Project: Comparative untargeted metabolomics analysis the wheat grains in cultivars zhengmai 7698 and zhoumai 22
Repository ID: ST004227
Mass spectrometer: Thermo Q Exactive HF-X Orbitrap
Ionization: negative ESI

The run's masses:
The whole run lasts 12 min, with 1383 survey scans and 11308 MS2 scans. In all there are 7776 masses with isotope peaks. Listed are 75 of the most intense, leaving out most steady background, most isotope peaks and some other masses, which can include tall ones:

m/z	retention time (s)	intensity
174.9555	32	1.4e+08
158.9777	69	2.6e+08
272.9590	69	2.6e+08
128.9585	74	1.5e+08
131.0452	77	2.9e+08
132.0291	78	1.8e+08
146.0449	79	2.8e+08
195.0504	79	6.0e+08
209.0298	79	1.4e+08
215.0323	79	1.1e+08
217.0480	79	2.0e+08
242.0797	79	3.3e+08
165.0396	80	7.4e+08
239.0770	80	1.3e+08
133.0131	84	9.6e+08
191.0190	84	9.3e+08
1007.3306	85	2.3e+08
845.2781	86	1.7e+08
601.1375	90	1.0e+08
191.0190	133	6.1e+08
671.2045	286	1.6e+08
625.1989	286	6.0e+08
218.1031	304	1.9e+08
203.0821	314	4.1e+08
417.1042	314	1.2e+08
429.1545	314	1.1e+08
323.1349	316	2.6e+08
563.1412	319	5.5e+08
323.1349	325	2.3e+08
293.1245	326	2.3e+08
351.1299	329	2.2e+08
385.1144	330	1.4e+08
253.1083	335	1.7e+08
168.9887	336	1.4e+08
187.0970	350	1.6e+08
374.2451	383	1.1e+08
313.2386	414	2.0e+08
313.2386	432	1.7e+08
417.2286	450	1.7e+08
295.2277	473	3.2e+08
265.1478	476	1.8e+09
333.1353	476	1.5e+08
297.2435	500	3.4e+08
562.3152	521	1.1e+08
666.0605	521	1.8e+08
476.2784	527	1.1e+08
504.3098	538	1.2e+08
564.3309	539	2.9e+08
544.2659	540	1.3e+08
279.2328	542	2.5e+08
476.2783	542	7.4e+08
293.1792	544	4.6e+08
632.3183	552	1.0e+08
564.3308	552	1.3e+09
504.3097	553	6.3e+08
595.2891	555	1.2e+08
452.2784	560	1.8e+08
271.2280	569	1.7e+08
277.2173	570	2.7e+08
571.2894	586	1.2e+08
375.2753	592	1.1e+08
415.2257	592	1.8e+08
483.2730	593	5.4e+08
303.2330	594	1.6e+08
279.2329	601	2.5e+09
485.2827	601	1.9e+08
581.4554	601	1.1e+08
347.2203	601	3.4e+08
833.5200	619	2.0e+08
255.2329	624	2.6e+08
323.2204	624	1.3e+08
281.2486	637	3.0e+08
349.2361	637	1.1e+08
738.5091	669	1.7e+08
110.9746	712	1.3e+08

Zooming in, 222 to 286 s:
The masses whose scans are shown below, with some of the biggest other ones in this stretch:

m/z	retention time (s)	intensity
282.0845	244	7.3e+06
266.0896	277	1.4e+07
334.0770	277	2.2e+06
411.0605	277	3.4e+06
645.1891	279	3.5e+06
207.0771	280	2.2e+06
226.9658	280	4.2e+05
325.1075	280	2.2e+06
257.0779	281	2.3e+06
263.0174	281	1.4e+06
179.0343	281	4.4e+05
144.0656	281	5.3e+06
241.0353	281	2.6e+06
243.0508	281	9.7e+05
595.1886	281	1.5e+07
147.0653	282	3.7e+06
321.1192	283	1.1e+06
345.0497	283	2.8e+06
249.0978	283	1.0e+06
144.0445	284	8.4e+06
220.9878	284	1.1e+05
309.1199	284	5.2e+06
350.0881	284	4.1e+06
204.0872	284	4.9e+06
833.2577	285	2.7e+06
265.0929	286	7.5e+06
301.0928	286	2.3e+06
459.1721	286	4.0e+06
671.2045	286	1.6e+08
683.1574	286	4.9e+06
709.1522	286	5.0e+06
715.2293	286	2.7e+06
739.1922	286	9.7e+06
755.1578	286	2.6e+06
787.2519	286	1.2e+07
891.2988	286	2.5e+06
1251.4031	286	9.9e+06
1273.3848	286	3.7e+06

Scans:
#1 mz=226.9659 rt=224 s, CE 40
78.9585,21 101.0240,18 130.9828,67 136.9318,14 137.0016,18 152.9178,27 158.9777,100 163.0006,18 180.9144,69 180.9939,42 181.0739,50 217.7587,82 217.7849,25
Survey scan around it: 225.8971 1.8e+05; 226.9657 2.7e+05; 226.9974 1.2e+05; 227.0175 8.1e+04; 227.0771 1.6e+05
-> Reads as inorganic or metal-containing ion. This scan alone may not settle the call. The spectrum may be mixed.

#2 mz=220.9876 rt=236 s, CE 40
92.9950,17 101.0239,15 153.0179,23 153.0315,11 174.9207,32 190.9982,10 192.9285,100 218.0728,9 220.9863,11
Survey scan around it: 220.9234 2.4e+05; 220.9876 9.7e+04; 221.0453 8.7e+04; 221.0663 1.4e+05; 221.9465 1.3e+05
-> Reads as inorganic or metal-containing ion. The spectrum may be mixed.

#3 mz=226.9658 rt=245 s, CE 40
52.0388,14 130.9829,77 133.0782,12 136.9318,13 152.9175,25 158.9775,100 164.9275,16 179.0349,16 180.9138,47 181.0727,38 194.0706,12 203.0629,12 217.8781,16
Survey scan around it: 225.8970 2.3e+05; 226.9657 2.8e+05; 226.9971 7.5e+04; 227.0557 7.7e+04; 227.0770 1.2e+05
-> Reads as inorganic or metal-containing ion. The spectrum may be mixed.

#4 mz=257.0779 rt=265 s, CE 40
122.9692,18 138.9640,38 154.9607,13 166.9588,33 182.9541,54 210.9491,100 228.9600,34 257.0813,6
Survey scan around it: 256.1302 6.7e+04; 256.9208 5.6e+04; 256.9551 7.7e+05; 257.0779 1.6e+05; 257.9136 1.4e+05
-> Reads as inorganic or metal-containing ion. The spectrum may be mixed.

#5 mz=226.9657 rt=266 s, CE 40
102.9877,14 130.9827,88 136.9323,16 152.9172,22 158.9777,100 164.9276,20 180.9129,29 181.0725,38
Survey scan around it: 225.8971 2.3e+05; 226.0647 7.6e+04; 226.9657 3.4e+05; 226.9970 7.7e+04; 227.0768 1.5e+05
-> Reads as inorganic or metal-containing ion. The spectrum may be mixed.

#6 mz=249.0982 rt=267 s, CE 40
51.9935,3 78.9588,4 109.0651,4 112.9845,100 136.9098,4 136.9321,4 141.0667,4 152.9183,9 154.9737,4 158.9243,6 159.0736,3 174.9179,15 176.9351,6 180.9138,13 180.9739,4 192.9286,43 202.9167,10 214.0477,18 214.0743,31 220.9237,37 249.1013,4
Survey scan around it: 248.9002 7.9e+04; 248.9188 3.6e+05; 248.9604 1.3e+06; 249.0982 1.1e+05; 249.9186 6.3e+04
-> Reads as inorganic or metal-containing ion. The spectrum may be mixed.

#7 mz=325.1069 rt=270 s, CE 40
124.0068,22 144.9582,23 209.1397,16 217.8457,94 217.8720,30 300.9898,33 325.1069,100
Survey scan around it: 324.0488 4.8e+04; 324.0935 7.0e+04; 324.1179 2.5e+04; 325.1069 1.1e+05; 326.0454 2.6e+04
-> Tentative composition C11H21N2O7S-. This scan alone may not settle the call. Some main peaks are unassigned, so the spectrum may be mixed.

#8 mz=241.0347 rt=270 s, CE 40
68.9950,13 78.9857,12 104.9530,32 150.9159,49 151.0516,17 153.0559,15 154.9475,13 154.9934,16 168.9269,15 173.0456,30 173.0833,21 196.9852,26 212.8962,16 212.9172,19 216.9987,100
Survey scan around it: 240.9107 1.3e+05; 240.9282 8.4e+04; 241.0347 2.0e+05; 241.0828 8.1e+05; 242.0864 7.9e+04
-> Reads as inorganic or metal-containing ion. This scan alone may not settle the call. The spectrum may be mixed.

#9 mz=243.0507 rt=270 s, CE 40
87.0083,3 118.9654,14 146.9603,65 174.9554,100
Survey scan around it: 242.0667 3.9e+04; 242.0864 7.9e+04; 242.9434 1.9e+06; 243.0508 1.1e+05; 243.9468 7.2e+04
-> Reads as inorganic or metal-containing ion. The spectrum may be mixed.

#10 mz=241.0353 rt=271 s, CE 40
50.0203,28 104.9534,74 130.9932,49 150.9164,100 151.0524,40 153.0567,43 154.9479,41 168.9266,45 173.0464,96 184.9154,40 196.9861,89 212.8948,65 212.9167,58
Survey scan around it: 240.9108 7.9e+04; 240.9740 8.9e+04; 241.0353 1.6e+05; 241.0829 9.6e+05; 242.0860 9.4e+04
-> Reads as inorganic or metal-containing ion. The spectrum may be mixed.

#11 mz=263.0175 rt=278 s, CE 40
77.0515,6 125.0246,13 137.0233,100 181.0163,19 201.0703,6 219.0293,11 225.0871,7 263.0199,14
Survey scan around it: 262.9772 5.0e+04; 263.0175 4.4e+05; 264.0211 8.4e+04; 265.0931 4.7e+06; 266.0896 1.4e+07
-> Composition C10H8NaO7-; not identified further. Another ion of the same compound would help confirm this.
Annotated peaks:
- 137.0233 C7H5O3-
- 125.0246 C6H5O3-

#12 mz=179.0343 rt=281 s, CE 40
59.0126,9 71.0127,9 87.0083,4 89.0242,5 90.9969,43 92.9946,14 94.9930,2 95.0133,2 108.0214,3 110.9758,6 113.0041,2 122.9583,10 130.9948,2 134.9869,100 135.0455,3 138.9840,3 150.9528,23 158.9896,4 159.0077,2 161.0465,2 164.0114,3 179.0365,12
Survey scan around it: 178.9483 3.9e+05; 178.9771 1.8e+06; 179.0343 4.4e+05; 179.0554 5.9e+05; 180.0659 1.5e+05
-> Tentative composition C9H7O4-. The call may need more than this one scan. Some main peaks are unassigned, so the spectrum may be mixed. The spectrum may be mixed.

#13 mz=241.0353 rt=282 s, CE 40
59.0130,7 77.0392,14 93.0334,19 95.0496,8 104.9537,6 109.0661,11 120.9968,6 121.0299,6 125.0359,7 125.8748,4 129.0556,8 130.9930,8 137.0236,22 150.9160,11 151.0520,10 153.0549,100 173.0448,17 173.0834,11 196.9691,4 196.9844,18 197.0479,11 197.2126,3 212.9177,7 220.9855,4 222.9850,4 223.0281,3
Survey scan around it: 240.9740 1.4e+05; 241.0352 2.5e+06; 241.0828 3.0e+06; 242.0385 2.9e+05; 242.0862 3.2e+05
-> Composition C10H9O7-; not identified further.
Annotated peaks:
- 153.0549 C8H9O3- loss of C2O4
- 137.0236 C7H5O3-
- 109.0661 C7H9O-
- 95.0496 C6H7O-
- 93.0334 C6H5O-
- 77.0392 C6H5-
- 59.0130 C2H3O2-

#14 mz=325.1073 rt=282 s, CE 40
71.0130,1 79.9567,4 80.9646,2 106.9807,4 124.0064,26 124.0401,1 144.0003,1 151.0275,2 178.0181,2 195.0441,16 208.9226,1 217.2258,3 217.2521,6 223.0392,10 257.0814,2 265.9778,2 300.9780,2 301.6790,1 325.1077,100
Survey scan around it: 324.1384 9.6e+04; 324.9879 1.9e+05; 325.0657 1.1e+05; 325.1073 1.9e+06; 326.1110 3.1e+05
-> Ranked ion formulas (unconfirmed): C13H18N4O4P- 0.21.

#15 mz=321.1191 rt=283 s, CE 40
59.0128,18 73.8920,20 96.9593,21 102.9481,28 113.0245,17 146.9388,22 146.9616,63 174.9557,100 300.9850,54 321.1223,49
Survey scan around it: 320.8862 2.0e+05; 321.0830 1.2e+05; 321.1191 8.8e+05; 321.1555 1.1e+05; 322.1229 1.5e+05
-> Tentative composition C13H21O9-. Another ion of the same compound would help confirm this. Some main peaks are unassigned, so the spectrum may be mixed.

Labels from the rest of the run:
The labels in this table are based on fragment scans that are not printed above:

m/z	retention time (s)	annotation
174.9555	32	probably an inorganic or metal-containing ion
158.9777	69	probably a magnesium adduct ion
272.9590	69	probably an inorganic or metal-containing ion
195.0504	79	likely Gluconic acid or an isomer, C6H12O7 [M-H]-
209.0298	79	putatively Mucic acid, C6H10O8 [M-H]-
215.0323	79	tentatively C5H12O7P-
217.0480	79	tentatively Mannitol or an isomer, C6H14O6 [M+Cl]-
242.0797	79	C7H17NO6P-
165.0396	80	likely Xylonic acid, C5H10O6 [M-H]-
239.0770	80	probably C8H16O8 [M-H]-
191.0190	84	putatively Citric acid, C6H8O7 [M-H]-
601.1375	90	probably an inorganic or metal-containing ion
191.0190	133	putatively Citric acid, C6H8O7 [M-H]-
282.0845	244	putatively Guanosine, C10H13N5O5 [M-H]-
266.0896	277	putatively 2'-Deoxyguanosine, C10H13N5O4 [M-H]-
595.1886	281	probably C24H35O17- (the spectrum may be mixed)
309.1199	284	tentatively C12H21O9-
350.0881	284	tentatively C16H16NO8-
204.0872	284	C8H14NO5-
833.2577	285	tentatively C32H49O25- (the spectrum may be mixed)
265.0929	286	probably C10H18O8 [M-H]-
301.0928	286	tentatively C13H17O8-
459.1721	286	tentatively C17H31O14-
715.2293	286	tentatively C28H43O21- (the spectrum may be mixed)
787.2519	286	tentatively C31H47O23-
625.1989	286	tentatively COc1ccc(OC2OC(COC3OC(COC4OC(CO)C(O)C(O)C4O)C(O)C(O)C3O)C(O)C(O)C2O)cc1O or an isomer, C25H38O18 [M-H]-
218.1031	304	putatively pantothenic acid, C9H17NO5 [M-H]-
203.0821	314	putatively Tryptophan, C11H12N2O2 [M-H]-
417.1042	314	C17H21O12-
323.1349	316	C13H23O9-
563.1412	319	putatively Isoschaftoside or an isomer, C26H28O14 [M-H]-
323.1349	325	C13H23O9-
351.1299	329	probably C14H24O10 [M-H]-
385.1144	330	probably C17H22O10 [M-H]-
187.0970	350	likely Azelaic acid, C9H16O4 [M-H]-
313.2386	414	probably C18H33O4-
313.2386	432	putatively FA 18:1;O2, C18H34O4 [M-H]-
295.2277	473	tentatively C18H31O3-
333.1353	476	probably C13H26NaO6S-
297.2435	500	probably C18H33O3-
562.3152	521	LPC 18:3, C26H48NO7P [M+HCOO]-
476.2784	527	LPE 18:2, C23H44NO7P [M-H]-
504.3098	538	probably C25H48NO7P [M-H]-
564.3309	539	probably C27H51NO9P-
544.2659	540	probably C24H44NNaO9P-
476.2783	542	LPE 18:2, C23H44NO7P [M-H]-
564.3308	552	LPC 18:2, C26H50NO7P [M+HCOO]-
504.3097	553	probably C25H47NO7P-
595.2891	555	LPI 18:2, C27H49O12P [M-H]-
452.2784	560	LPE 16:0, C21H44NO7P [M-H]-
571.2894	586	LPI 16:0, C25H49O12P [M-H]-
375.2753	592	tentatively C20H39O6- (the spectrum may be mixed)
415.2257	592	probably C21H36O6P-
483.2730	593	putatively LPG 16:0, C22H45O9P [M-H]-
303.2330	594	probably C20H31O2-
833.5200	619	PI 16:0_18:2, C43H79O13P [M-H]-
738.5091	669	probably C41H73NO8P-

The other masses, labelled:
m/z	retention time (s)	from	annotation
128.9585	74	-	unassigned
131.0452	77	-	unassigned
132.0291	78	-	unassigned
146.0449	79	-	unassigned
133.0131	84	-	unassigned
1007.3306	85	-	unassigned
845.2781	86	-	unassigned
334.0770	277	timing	probably [M-H+HCOONa]- of the molecule that gives 266.0896 (putatively 2'-Deoxyguanosine)
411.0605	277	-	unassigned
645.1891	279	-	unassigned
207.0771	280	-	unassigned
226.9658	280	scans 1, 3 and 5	probably an inorganic or metal-containing ion
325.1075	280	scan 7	tentatively C11H21N2O7S- (the spectrum may be mixed)
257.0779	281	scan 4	probably an inorganic or metal-containing ion
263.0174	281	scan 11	probably C10H8NaO7-
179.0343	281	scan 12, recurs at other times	tentatively C9H7O4- (the spectrum may be mixed) (perhaps background, or a peak's tail)
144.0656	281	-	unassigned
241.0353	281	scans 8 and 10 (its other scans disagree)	probably an inorganic or metal-containing ion
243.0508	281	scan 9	probably an inorganic or metal-containing ion
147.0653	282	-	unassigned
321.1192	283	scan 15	tentatively C13H21O9- (the spectrum may be mixed)
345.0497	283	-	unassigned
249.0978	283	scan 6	probably an inorganic or metal-containing ion
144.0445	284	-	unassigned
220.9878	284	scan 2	probably an inorganic or metal-containing ion
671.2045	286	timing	probably [M+HCOO]- of the molecule that gives 625.1989 (C25H38O18)
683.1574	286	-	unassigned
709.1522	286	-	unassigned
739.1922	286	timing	probably [M+CF3COO]- of the molecule that gives 625.1989 (C25H38O18)
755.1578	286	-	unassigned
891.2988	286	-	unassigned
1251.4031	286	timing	probably [2M-H]- of the molecule that gives 625.1989 (C25H38O18)
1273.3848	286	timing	probably [2M+Na-2H]- of the molecule that gives 625.1989 (C25H38O18)
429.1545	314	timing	probably [2M+Na-2H]- of the molecule that gives 203.0821 (putatively Tryptophan)
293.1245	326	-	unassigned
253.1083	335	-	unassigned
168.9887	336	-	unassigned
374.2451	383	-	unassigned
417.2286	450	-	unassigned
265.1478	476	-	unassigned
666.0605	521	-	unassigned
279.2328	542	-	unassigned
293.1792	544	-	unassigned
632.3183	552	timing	probably [M+HCOO+HCOONa]- of the molecule that gives 564.3308 (LPC 18:2)
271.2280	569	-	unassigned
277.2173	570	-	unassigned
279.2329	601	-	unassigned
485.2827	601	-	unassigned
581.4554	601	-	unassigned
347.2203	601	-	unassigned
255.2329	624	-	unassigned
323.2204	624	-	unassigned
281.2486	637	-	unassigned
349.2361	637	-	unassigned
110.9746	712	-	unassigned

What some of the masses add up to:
- At 277 s, 2 masses probably come from one molecule, putatively 2'-Deoxyguanosine (C10H13N5O4): 266.0896 [M-H]- and 334.0770 [M-H+HCOONa]-.
- At 286 s, 5 masses probably come from one molecule, tentatively COc1ccc(OC2OC(COC3OC(COC4OC(CO)C(O)C(O)C4O)C(O)C(O)C3O)C(O)C(O)C2O)cc1O or an isomer (C25H38O18): 625.1989 [M-H]-, 671.2045 [M+HCOO]-, 739.1922 [M+CF3COO]-, 1251.4031 [2M-H]- and 1273.3848 [2M+Na-2H]-.
- At 314 s, 2 masses probably come from one molecule, putatively Tryptophan (C11H12N2O2): 203.0821 [M-H]- and 429.1545 [2M+Na-2H]-.
- At 552 s, 2 masses probably come from one molecule, LPC 18:2 (C26H50NO7P): 564.3308 [M+HCOO]- and 632.3183 [M+HCOO+HCOONa]-.